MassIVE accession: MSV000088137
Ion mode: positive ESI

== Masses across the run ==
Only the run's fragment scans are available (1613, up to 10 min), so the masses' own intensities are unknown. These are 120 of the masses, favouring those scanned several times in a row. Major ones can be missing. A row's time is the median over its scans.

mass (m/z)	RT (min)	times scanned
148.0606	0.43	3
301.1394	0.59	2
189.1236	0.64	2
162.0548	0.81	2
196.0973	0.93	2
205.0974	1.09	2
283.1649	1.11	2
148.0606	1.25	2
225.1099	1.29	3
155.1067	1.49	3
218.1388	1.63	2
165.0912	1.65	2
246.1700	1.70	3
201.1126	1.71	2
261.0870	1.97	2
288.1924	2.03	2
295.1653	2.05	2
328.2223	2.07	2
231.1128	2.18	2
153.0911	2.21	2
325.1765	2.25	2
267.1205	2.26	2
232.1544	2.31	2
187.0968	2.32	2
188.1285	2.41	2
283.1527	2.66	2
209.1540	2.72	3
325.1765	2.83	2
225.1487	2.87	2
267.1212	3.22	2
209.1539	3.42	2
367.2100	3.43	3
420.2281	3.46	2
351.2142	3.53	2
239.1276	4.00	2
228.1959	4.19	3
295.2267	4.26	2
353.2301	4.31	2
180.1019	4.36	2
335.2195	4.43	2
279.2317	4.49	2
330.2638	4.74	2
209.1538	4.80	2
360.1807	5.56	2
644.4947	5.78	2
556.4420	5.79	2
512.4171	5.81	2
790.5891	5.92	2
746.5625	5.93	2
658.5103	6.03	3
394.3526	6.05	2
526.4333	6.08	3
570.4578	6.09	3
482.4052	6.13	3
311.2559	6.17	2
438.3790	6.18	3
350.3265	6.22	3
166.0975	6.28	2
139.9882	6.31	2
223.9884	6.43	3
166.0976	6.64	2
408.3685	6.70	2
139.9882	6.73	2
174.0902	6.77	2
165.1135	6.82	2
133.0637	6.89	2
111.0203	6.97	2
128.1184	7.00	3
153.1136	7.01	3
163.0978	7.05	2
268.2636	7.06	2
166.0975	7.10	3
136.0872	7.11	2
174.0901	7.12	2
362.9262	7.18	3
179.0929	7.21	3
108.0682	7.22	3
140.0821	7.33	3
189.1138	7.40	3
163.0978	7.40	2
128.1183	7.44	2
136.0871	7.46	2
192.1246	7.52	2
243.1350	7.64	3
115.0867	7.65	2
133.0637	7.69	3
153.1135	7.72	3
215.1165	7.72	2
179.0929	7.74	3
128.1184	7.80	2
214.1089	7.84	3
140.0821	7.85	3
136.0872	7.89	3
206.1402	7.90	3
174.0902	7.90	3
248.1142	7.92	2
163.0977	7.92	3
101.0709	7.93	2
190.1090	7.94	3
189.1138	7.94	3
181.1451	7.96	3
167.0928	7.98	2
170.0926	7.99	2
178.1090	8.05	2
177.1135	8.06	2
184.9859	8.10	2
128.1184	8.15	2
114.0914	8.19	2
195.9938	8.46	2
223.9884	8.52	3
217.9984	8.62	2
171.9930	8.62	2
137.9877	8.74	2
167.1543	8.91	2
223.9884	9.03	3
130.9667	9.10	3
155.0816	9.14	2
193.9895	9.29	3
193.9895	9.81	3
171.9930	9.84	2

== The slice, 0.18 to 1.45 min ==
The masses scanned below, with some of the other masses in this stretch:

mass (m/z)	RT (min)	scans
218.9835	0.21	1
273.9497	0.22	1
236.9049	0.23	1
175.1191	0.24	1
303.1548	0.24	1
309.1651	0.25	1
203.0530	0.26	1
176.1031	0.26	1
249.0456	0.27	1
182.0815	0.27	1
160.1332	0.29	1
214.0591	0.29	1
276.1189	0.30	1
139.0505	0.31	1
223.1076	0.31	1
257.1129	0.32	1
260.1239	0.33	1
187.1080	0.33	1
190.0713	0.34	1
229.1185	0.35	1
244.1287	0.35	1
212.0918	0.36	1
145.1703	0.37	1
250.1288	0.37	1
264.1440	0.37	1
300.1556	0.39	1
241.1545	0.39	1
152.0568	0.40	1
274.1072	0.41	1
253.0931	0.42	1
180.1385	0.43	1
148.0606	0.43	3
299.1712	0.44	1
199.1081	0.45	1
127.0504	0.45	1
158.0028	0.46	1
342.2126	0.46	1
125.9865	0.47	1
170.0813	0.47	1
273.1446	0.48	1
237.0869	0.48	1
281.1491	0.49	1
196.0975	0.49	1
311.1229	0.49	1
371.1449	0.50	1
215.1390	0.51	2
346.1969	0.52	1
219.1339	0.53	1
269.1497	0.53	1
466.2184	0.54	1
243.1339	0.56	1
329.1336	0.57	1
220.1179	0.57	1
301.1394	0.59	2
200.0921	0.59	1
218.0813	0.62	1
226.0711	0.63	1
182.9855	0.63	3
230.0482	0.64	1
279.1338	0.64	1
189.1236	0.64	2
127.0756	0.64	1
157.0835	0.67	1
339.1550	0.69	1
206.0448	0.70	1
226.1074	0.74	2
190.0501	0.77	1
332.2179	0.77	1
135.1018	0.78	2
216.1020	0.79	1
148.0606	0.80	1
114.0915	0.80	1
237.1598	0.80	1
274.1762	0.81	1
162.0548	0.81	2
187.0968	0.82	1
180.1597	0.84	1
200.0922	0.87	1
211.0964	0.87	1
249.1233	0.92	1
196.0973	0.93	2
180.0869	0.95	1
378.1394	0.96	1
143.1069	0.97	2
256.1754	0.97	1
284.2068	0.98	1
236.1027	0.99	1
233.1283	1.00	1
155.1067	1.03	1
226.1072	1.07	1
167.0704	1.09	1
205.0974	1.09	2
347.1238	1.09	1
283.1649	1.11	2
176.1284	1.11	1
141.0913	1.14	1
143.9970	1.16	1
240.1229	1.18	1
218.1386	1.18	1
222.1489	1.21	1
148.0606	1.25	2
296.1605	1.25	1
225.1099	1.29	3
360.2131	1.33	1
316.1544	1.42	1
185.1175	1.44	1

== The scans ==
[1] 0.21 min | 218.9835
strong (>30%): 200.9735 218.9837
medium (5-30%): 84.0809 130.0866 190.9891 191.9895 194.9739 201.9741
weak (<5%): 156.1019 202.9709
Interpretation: Best ion formula, uncertain: C7H4N2NaO3S+. The call may need more than this one scan.

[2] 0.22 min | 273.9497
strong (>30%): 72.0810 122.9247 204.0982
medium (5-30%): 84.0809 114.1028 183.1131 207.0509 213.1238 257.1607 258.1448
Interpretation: Reads as inorganic or metal-containing ion. A better scan would help confirm this.

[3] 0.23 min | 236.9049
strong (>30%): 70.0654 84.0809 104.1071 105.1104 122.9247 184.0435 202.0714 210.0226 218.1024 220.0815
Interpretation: Unknown.

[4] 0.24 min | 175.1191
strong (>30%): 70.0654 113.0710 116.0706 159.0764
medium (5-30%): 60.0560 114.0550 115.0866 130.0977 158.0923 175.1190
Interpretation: [M+H]+ of C6H14N4O2, probably Arginine, NC(N)=NCCCC(N)C(=O)O. Likely class: Carboxylic acids and derivatives.
Assigned peaks: 70.0654 C4H8N+; 113.0710 C5H9N2O+ (CH6N2O lost); 114.0550 C5H8NO2+ (CH7N3 lost); 115.0866 C5H11N2O+ (CH4N2O lost); 116.0706 C5H10NO2+ (piece *CCCC(N)C(=O)O); 130.0977 C5H12N3O+ (CH3NO lost); 158.0923 C6H12N3O2+ (NH3 lost); 175.1190 C6H15N4O2+ precursor
Chance of each structure for C6H14N4O2 [M+H]+: Arginine, NC(N)=NCCCC(N)C(=O)O 88%; something else 12%

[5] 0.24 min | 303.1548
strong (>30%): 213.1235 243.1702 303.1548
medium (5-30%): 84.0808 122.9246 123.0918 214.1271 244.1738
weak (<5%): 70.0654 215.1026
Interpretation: Tentatively Mycosporine glutaminol, COC1=C(NC(CO)CCC(N)=O)CC(O)(CO)CC1=O (C13H22N2O6, [M+H]+). Likely class: Carboxylic acids and derivatives. A better scan would help confirm this.
Assigned peaks: 70.0654 C4H8N+; 84.0808 C5H10N+; 123.0918 C7H11N2+; 213.1235 C10H17N2O3+ (C3H6O3 lost); 215.1026 C9H15N2O4+ (C4H8O2 lost); 303.1548 C13H23N2O6+ precursor
Chance of each structure for C13H22N2O6 [M+H]+: Mycosporine glutaminol, COC1=C(NC(CO)CCC(N)=O)CC(O)(CO)CC1=O 58%; Mycosporine-ornithine, COC1=C(NCCCC(N)C(=O)O)CC(O)(CO)CC1=O 6%; something else 36%

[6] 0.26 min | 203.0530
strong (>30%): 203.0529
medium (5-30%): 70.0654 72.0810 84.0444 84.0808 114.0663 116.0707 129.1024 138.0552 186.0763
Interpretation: By mass alone: 138.0552 C7H8NO2+, 84.0444 C4H6NO+. Often a marker: 84.0444 (glutamate or glutamine fragment); isomers are possible.

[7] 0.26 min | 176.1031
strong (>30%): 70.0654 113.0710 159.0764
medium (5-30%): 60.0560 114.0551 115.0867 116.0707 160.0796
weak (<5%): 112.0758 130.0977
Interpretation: Citrulline, C6H13N3O3, [M+H]+, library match (level 2). SMILES NC(=O)NCCCC(N)C(=O)O Isomers are not excluded. Belongs to Organic acids and derivatives > Carboxylic acids and derivatives.
Assigned peaks: 70.0654 C4H8N+; 113.0710 C5H9N2O+ (CH5NO2 lost); 114.0551 C5H8NO2+ (CH6N2O lost); 115.0867 C5H11N2O+ (CH3NO2 lost); 116.0707 C5H10NO2+ (piece *CCCC(N)C(=O)O); 130.0977 C5H12N3O+ (CH2O2 lost); 159.0764 C6H11N2O3+ (NH3 lost)

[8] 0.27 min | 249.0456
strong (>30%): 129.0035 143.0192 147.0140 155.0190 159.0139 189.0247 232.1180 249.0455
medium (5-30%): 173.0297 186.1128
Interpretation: Precursor loses C2H4O2 to 189.0247.

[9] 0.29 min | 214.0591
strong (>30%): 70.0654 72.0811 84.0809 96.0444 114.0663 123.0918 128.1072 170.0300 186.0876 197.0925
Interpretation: Comes out with scan 7, and together they fit one molecule, C6H13N3O3, as [M+H]+ there and [M+K]+ here. The ion is then C6H13KN3O3+.

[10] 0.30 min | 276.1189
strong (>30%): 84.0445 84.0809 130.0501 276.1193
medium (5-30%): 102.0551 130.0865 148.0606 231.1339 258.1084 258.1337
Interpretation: Best ion formula, uncertain: C10H18N3O6+. Likely class: Carboxylic acids and derivatives.
Assigned peaks: 84.0445 C4H6NO+; 84.0809 C5H10N+; 102.0551 C4H8NO2+; 130.0501 C5H8NO3+; 130.0865 C6H12NO2+; 148.0606 C5H10NO4+; 258.1084 C10H16N3O5+ (H2O lost); 276.1193 C10H18N3O6+ precursor

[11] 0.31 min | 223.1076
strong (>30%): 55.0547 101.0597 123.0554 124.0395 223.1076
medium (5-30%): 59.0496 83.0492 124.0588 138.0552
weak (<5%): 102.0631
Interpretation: Tentatively 5-(3-carbamoylpyridin-1-ium-1-yl)pentanoic acid, NC(=O)c1ccc[n+](CCCCC(=O)O)c1 (C11H15N2O3, [M]+).
Assigned peaks: 55.0547 C4H7+; 59.0496 C3H7O+; 83.0492 C5H7O+; 101.0597 C5H9O2+; 123.0554 C6H7N2O+; 124.0395 C6H6NO2+ (C5H9NO lost); 138.0552 C7H8NO2+ (C4H7NO lost); 223.1076 C11H15N2O3+ precursor
Chance of each structure for C11H15N2O3 [M]+: 5-(3-carbamoylpyridin-1-ium-1-yl)pentanoic acid, NC(=O)c1ccc[n+](CCCCC(=O)O)c1 53%; 5-(4-carbamoylpyridin-1-ium-1-yl)pentanoic acid, NC(=O)c1cc[n+](CCCCC(=O)O)cc1 12%; something else 35%

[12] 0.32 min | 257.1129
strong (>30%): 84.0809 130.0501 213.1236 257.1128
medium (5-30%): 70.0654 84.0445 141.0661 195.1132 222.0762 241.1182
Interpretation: Best ion formula, uncertain: C11H17N2O5+.
Assigned peaks: 70.0654 C4H8N+; 84.0445 C4H6NO+; 84.0809 C5H10N+; 130.0501 C5H8NO3+; 141.0661 C6H9N2O2+; 195.1132 C10H15N2O2+ (CH2O3 lost); 213.1236 C10H17N2O3+ (CO2 lost); 222.0762 C11H12NO4+ (H2O + NH3 lost); 257.1128 C11H17N2O5+ precursor
Chance of each structure for C11H16N2O5 [M+H]+: O=C(O)C1CCCN1C(=O)C1CCCN1C(=O)O 37%; something else 63%

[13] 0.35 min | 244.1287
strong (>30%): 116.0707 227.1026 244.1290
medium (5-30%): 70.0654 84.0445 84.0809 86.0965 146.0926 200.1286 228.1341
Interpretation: C10H18N3O4+; most likely C10H17N3O4 as [M+H]+. No structure assigned. Likely class: Carboxylic acids and derivatives.
Assigned peaks: 70.0654 C4H8N+; 84.0445 C4H6NO+; 84.0809 C5H10N+; 86.0965 C5H12N+; 116.0707 C5H10NO2+; 146.0926 C5H12N3O2+ (C5H6O2 lost); 227.1026 C10H15N2O4+ (NH3 lost); 244.1290 C10H18N3O4+ precursor
Chance of each structure for C10H17N3O4 [M+H]+: glutaminylproline, NC(=O)CCC(N)C(=O)N1CCCC1C(=O)O 33%; something else 67%

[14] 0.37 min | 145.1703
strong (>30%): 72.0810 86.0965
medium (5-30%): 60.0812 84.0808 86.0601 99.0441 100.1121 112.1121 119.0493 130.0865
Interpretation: Best ion formula, uncertain: C8H21N2+. A better scan would help confirm this.
Assigned peaks: 60.0812 C3H10N+ (C5H11N lost); 72.0810 C4H10N+ (C4H11N lost); 86.0965 C5H12N+ (C3H9N lost); 100.1121 C6H14N+ (C2H7N lost)
Chance of each structure for C8H21N2 [M]+: C[N+](C)(C)CCCCCN 38%; something else 62%

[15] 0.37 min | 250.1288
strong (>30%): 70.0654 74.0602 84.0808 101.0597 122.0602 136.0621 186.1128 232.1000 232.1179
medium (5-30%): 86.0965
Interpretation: C10H20NO6+; most likely C10H19NO6 as [M+H]+. No structure assigned.
Assigned peaks: 70.0654 C4H8N+; 74.0602 C3H8NO+; 84.0808 C5H10N+; 86.0965 C5H12N+; 101.0597 C5H9O2+; 122.0602 C7H8NO+; 186.1128 C9H16NO3+ (CH2O2 + H2O lost); 232.1179 C10H18NO5+ (H2O lost)

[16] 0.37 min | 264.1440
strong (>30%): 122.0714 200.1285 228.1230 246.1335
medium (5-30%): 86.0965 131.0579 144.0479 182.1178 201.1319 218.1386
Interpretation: C11H22NO6+; most likely C11H21NO6 as [M+H]+. No structure assigned. Likely class: Carboxylic acids and derivatives.
Assigned peaks: 86.0965 C5H12N+; 182.1178 C10H16NO2+; 200.1285 C10H18NO3+ (CH2O2 + H2O lost); 218.1386 C10H20NO4+ (CH2O2 lost); 228.1230 C11H18NO4+ (2 H2O lost); 246.1335 C11H20NO5+ (H2O lost)
Chance of each structure for C11H21NO6 [M+H]+: CC(C)CC(NCC(=O)C(O)C(O)CO)C(=O)O 19%; CC(C)CC(NCC1(O)OCC(O)C1O)C(=O)O (in silico) 6%; something else 75%

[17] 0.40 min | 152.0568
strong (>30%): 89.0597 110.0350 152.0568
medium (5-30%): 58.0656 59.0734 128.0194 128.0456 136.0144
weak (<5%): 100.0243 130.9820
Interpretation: The ion is C5H6N5O+.

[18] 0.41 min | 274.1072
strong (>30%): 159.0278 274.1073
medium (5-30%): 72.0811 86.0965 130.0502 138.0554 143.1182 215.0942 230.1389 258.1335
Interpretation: By mass alone: 143.1182 C7H15N2O+, 138.0554 C7H8NO2+, 130.0502 C5H8NO3+, 86.0965 C5H12N+, 72.0811 C4H10N+. Often a marker: 86.0965 (leucine or isoleucine immonium); isomers are possible.

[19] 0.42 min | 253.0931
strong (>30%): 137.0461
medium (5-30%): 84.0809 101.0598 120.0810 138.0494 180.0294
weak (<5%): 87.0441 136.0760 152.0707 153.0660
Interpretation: [M+H]+ of C10H12N4O4; probably Deoxyinosine, O=c1[nH]cnc2c1ncn2C1CC(O)C(CO)O1 or a near isomer. Likely class: Purine nucleosides.
Assigned peaks: 84.0809 C5H10N+; 87.0441 C4H7O2+; 101.0598 C5H9O2+; 120.0810 C8H10N+; 136.0760 C8H10NO+; 137.0461 C5H5N4O+; 180.0294 C8H6NO4+ (C2H7N3 lost)
Chance of each structure for C10H12N4O4 [M+H]+: Deoxyinosine, O=c1[nH]cnc2c1ncn2C1CC(O)C(CO)O1 36%; something else 64%

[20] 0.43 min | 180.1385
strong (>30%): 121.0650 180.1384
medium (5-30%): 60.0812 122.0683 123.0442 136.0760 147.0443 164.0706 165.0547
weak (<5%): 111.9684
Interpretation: [M]+ of C11H18NO, probably Candicine, C[N+](C)(C)CCc1ccc(O)cc1. Likely class: Benzene and substituted derivatives.
Assigned peaks: 60.0812 C3H10N+ protonated trimethylamine; 121.0650 C8H9O+ (piece *CCc1ccc(O)cc1); 136.0760 C8H10NO+ (C3H8 lost); 180.1384 C11H18NO+ precursor
Chance of each structure for C11H18NO [M]+: Candicine, C[N+](C)(C)CCc1ccc(O)cc1 80%; something else 20%

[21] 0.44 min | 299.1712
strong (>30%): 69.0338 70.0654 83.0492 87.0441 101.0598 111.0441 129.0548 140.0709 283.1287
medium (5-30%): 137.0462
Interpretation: By mass alone: 140.0709 C7H10NO2+, 137.0462 C5H5N4O+, 111.0441 C6H7O2+, 101.0598 C5H9O2+, 87.0441 C4H7O2+, 83.0492 C5H7O+, 70.0654 C4H8N+, 69.0338 C4H5O+. Often a marker: 70.0654 (proline immonium); isomers are possible.

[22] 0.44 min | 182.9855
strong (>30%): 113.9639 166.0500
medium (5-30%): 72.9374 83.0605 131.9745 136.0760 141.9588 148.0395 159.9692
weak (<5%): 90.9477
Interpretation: Reads as inorganic or metal-containing ion.

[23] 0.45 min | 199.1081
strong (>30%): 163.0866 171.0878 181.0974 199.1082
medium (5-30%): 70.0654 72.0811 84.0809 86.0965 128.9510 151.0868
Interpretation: C9H15N2O3+; most likely C9H14N2O3 as [M+H]+. No structure assigned.
Assigned peaks: 70.0654 C4H8N+; 72.0811 C4H10N+; 84.0809 C5H10N+; 86.0965 C5H12N+; 151.0868 C8H11N2O+ (CH4O2 lost); 163.0866 C9H11N2O+ (2 H2O lost); 181.0974 C9H13N2O2+ (H2O lost); 199.1082 C9H15N2O3+ precursor
Chance of each structure for C9H14N2O3 [M+H]+: 2-Methyl-3-(2',3',4'-trihydroxybutyl)pyrazine, Cc1nccnc1CC(O)C(O)CO 8%; 4-(6-methylpyrazin-2-yl)butane-1,2,3-triol, Cc1cncc(CC(O)C(O)CO)n1 4%; something else 88%

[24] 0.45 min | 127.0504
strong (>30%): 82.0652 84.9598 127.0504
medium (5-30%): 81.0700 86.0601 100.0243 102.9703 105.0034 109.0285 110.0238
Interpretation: The ion is C5H7N2O2+. Much of the strong signal is not assigned to this ion.

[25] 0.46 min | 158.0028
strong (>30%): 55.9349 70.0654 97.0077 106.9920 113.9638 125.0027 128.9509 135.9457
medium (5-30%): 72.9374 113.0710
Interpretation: Reads as inorganic or metal-containing ion.

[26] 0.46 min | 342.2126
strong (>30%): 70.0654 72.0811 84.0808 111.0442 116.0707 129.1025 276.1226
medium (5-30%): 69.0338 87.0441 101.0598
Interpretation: By mass alone: 129.1025 C6H13N2O+, 116.0707 C5H10NO2+, 111.0442 C6H7O2+, 101.0598 C5H9O2+, 87.0441 C4H7O2+, 84.0808 C5H10N+, 72.0811 C4H10N+, 70.0654 C4H8N+, 69.0338 C4H5O+. Often a marker: 84.0808 (lysine or pipecolate immonium), 70.0654 (proline immonium); isomers are possible.

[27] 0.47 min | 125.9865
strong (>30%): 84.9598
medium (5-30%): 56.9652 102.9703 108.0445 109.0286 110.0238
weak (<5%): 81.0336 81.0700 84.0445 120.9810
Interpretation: Reads as calcium adduct ion (CaC3H4NO2+).

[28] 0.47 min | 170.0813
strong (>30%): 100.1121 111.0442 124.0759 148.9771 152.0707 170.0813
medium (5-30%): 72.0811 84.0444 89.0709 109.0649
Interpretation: Best ion formula, uncertain: C8H12NO3+.
Assigned peaks: 72.0811 C4H10N+ (C4H2O3 lost); 84.0444 C4H6NO+ (C4H6O2 lost); 109.0649 C7H9O+ (CH3NO2 lost); 111.0442 C6H7O2+ (C2H5NO lost); 124.0759 C7H10NO+ (CH2O2 lost); 152.0707 C8H10NO2+ (H2O lost); 170.0813 C8H12NO3+ precursor

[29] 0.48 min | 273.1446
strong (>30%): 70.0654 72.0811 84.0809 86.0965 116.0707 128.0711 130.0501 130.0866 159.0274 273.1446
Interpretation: C12H21N2O5+; most likely C12H20N2O5 as [M+H]+. No structure assigned. Likely class: Carboxylic acids and derivatives.
Assigned peaks: 70.0654 C4H8N+; 72.0811 C4H10N+; 84.0809 C5H10N+; 86.0965 C5H12N+; 116.0707 C5H10NO2+; 128.0711 C6H10NO2+; 130.0501 C5H8NO3+; 130.0866 C6H12NO2+; 273.1446 C12H21N2O5+ precursor
Chance of each structure for C12H20N2O5 [M+H]+: NCCCCC(NC(=O)CC=CCC(=O)O)C(=O)O (in silico) 17%; NC(CCCCNC(=O)CC=CCC(=O)O)C(=O)O (in silico) 4%; something else 79%

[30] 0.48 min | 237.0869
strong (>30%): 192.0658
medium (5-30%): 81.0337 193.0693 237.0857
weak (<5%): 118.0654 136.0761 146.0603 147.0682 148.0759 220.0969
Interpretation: C11H13N2O4+; most likely C11H12N2O4 as [M+H]+. No structure assigned.
Assigned peaks: 81.0337 C5H5O+; 148.0759 C9H10NO+ (C2H3NO3 lost); 192.0658 C10H10NO3+ (CH3NO lost); 237.0857 C11H13N2O4+ precursor

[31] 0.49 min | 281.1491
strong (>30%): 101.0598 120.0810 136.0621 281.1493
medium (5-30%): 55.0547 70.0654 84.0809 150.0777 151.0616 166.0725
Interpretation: C14H21N2O4+; most likely C14H20N2O4 as [M+H]+. No structure assigned. A better scan would help confirm this.
Assigned peaks: 55.0547 C4H7+; 70.0654 C4H8N+; 84.0809 C5H10N+; 101.0598 C5H9O2+; 120.0810 C8H10N+; 281.1493 C14H21N2O4+ precursor
Chance of each structure for C14H20N2O4 [M+H]+: Val-Tyr, CC(C)C(N)C(=O)NC(Cc1ccc(O)cc1)C(=O)O 16%; Tyrosyl-Valine, CC(C)C(NC(=O)C(N)Cc1ccc(O)cc1)C(=O)O 8%; something else 76%

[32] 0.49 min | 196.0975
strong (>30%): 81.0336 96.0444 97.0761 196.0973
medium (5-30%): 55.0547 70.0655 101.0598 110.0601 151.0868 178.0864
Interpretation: C10H14NO3+; most likely C10H13NO3 as [M+H]+. No structure assigned.
Assigned peaks: 55.0547 C4H7+; 70.0655 C4H8N+; 81.0336 C5H5O+; 96.0444 C5H6NO+; 101.0598 C5H9O2+ (C5H5NO lost); 110.0601 C6H8NO+ (C4H6O2 lost); 178.0864 C10H12NO2+ (H2O lost); 196.0973 C10H14NO3+ precursor

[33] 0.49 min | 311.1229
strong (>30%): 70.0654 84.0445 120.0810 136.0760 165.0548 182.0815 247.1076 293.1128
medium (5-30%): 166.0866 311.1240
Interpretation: [M+H]+ of C14H18N2O6; probably alpha-Glutamyl-Tyrosine, NC(CCC(=O)O)C(=O)NC(Cc1ccc(O)cc1)C(=O)O or a near isomer. Likely class: Carboxylic acids and derivatives.
Assigned peaks: 70.0654 C4H8N+; 84.0445 C4H6NO+; 120.0810 C8H10N+; 136.0760 C8H10NO+; 165.0548 C9H9O3+; 166.0866 C9H12NO2+; 182.0815 C9H12NO3+; 247.1076 C13H15N2O3+ (CH2O2 + H2O lost); 293.1128 C14H17N2O5+ (H2O lost); 311.1240 C14H19N2O6+ precursor

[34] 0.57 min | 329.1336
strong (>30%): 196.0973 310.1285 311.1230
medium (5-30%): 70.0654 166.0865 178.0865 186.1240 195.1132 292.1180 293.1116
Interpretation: C14H21N2O7+; most likely C14H20N2O7 as [M+H]+. No structure assigned.
Assigned peaks: 70.0654 C4H8N+; 166.0865 C9H12NO2+; 178.0865 C10H12NO2+; 195.1132 C10H15N2O2+; 196.0973 C10H14NO3+; 311.1230 C14H19N2O6+ (H2O lost)

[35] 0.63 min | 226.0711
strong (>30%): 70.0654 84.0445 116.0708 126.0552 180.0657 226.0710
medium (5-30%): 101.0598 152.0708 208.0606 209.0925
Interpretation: The ion is C10H12NO5+. Likely class: Carboxylic acids and derivatives.
Assigned peaks: 70.0654 C4H8N+; 84.0445 C4H6NO+; 101.0598 C5H9O2+; 126.0552 C6H8NO2+; 152.0708 C8H10NO2+ (C2H2O3 lost); 180.0657 C9H10NO3+ (CH2O2 lost); 208.0606 C10H10NO4+ (H2O lost); 226.0710 C10H12NO5+ precursor

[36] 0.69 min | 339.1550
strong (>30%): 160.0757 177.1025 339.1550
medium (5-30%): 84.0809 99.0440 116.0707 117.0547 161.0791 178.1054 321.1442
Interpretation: C16H23N2O6+; most likely C16H22N2O6 as [M+H]+. No structure assigned. Likely class: Indoles and derivatives.
Assigned peaks: 84.0809 C5H10N+; 99.0440 C5H7O2+; 116.0707 C5H10NO2+; 117.0547 C5H9O3+; 160.0757 C10H10NO+; 177.1025 C10H13N2O+; 321.1442 C16H21N2O5+ (H2O lost); 339.1550 C16H23N2O6+ precursor

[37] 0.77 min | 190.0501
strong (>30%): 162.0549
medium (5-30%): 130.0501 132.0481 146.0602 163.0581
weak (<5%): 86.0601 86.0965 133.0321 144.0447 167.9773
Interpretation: C10H8NO3+; most likely C10H7NO3 as [M+H]+. No structure assigned. Likely class: Quinolines and derivatives.
Assigned peaks: 146.0602 C9H8NO+ (CO2 lost); 162.0549 C9H8NO2+ (CO lost)
Chance of each structure for C10H7NO3 [M+H]+: Kynurenic acid, O=C(O)c1cc(=O)c2ccccc2[nH]1 37%; 8-hydroxy-2-quinolinecarboxylic acid, O=C(O)c1ccc2cccc(O)c2n1 5%; something else 58%

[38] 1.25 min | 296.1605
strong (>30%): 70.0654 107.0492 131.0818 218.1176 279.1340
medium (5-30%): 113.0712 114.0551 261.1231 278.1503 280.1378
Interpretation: The ion is C14H22N3O4+.
Assigned peaks: 70.0654 C4H8N+; 107.0492 C7H7O+; 113.0712 C5H9N2O+; 114.0551 C5H8NO2+; 131.0818 C5H11N2O2+; 218.1176 C13H16NO2+ (CH6N2O2 lost); 261.1231 C14H17N2O3+ (H2O + NH3 lost); 278.1503 C14H20N3O3+ (H2O lost); 279.1340 C14H19N2O4+ (NH3 lost)

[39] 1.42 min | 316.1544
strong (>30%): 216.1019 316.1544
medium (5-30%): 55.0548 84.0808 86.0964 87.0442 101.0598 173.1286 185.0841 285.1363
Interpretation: The ion is C18H22NO4+.
Assigned peaks: 55.0548 C4H7+; 84.0808 C5H10N+; 86.0964 C5H12N+; 87.0442 C4H7O2+; 101.0598 C5H9O2+; 185.0841 C12H11NO+•; 216.1019 C13H14NO2+; 285.1363 C17H19NO3+•; 316.1544 C18H22NO4+ precursor

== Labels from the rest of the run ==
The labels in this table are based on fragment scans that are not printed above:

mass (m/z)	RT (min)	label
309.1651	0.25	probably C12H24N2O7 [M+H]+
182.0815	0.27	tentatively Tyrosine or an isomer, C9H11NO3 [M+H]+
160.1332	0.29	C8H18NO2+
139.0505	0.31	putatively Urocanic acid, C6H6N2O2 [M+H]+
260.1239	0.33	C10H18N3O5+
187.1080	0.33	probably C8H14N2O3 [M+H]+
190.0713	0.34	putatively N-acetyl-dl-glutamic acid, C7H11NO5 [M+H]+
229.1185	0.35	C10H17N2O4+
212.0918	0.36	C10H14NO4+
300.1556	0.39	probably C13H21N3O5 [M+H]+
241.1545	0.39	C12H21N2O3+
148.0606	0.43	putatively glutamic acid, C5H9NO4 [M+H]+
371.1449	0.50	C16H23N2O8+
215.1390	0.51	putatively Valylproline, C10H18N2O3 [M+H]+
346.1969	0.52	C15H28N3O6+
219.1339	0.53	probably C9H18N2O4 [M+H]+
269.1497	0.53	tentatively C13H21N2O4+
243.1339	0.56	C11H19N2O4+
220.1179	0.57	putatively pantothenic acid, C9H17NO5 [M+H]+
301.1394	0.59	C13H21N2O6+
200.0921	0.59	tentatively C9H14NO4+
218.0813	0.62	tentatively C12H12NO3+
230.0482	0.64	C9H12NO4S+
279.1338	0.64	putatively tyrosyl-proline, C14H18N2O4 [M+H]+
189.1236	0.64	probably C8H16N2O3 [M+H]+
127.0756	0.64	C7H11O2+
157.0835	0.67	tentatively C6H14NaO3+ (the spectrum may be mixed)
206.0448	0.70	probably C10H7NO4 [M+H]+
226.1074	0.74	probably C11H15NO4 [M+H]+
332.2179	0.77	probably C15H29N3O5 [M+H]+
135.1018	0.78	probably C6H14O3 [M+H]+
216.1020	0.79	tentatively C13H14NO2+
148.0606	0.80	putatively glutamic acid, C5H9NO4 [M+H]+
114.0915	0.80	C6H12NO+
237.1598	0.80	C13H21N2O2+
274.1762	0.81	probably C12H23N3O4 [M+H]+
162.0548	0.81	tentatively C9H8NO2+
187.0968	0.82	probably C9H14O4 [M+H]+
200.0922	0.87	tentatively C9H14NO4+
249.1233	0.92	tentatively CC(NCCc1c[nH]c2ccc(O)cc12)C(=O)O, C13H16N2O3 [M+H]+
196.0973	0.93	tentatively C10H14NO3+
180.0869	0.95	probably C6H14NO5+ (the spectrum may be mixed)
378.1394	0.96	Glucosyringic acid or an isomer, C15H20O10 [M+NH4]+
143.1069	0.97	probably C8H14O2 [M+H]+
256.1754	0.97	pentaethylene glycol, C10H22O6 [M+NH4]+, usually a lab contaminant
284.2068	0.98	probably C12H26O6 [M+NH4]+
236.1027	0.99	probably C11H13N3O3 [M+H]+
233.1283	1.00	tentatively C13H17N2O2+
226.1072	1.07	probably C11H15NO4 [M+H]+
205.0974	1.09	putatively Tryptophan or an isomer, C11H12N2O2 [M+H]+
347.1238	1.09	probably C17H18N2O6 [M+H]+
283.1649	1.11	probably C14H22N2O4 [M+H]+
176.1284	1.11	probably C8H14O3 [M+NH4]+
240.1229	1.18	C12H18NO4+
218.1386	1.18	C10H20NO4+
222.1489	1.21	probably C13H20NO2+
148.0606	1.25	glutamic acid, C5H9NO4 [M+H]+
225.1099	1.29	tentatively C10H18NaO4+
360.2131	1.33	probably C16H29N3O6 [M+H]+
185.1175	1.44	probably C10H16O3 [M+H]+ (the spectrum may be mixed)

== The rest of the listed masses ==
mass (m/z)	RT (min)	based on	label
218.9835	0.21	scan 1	tentatively C7H4N2NaO3S+
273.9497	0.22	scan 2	probably an inorganic or metal-containing ion
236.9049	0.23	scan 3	unknown
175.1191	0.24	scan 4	likely Arginine, C6H14N4O2 [M+H]+
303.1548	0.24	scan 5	tentatively Mycosporine glutaminol, C13H22N2O6 [M+H]+
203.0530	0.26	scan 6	unknown
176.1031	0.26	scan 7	putatively Citrulline, C6H13N3O3 [M+H]+
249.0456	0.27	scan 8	unknown
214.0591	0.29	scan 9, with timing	probably [M+K]+ of the molecule that gives 176.1031 (putatively Citrulline)
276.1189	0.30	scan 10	tentatively C10H18N3O6+
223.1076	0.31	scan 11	tentatively 5-(3-carbamoylpyridin-1-ium-1-yl)pentanoic acid, C11H15N2O3 [M]+
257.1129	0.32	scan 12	tentatively C11H17N2O5+
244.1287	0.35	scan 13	probably C10H17N3O4 [M+H]+
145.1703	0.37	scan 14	tentatively C8H21N2+
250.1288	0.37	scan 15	probably C10H19NO6 [M+H]+
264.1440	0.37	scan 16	probably C11H21NO6 [M+H]+
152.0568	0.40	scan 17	probably C5H6N5O+
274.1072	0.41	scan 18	unknown
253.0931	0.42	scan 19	likely Deoxyinosine or an isomer, C10H12N4O4 [M+H]+
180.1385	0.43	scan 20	likely Candicine, C11H18NO [M]+
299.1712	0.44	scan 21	unknown
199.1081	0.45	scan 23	probably C9H14N2O3 [M+H]+
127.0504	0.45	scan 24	probably C5H7N2O2+ (the spectrum may be mixed)
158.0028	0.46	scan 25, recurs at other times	probably an inorganic or metal-containing ion (perhaps background, or a peak's tail)
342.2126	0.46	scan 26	unknown
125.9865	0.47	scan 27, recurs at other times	probably a calcium adduct ion (perhaps background, or a peak's tail)
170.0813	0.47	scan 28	tentatively C8H12NO3+
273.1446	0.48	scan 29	probably C12H20N2O5 [M+H]+
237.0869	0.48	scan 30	probably C11H12N2O4 [M+H]+
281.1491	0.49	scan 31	probably C14H20N2O4 [M+H]+
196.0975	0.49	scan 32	probably C10H13NO3 [M+H]+
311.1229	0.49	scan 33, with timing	likely alpha-Glutamyl-Tyrosine or an isomer, C14H18N2O6 [M+H]+, though it may just be [M+H-H2O]+ of the molecule that gives 329.1336 (C14H20N2O7)
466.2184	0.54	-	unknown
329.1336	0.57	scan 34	probably C14H20N2O7 [M+H]+
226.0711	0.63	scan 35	C10H12NO5+
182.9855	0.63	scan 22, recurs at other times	probably an inorganic or metal-containing ion (perhaps background, or a peak's tail)
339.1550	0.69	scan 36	probably C16H22N2O6 [M+H]+
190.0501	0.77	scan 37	probably C10H7NO3 [M+H]+
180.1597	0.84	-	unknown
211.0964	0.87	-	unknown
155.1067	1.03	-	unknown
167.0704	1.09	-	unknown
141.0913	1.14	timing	probably [M+H-H2O]+ of the molecule that gives 176.1284 (C8H14O3)
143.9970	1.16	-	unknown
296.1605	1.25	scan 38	C14H22N3O4+
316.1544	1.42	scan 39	C18H22NO4+

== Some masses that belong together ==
- At 0.26 min, 2 masses probably come from one molecule, putatively Citrulline (C6H13N3O3): 176.1031 [M+H]+ and 214.0591 [M+K]+.
- At 1.11 min, 2 masses probably come from one molecule, C8H14O3: 176.1284 [M+NH4]+ and 141.0913 [M+H-H2O]+.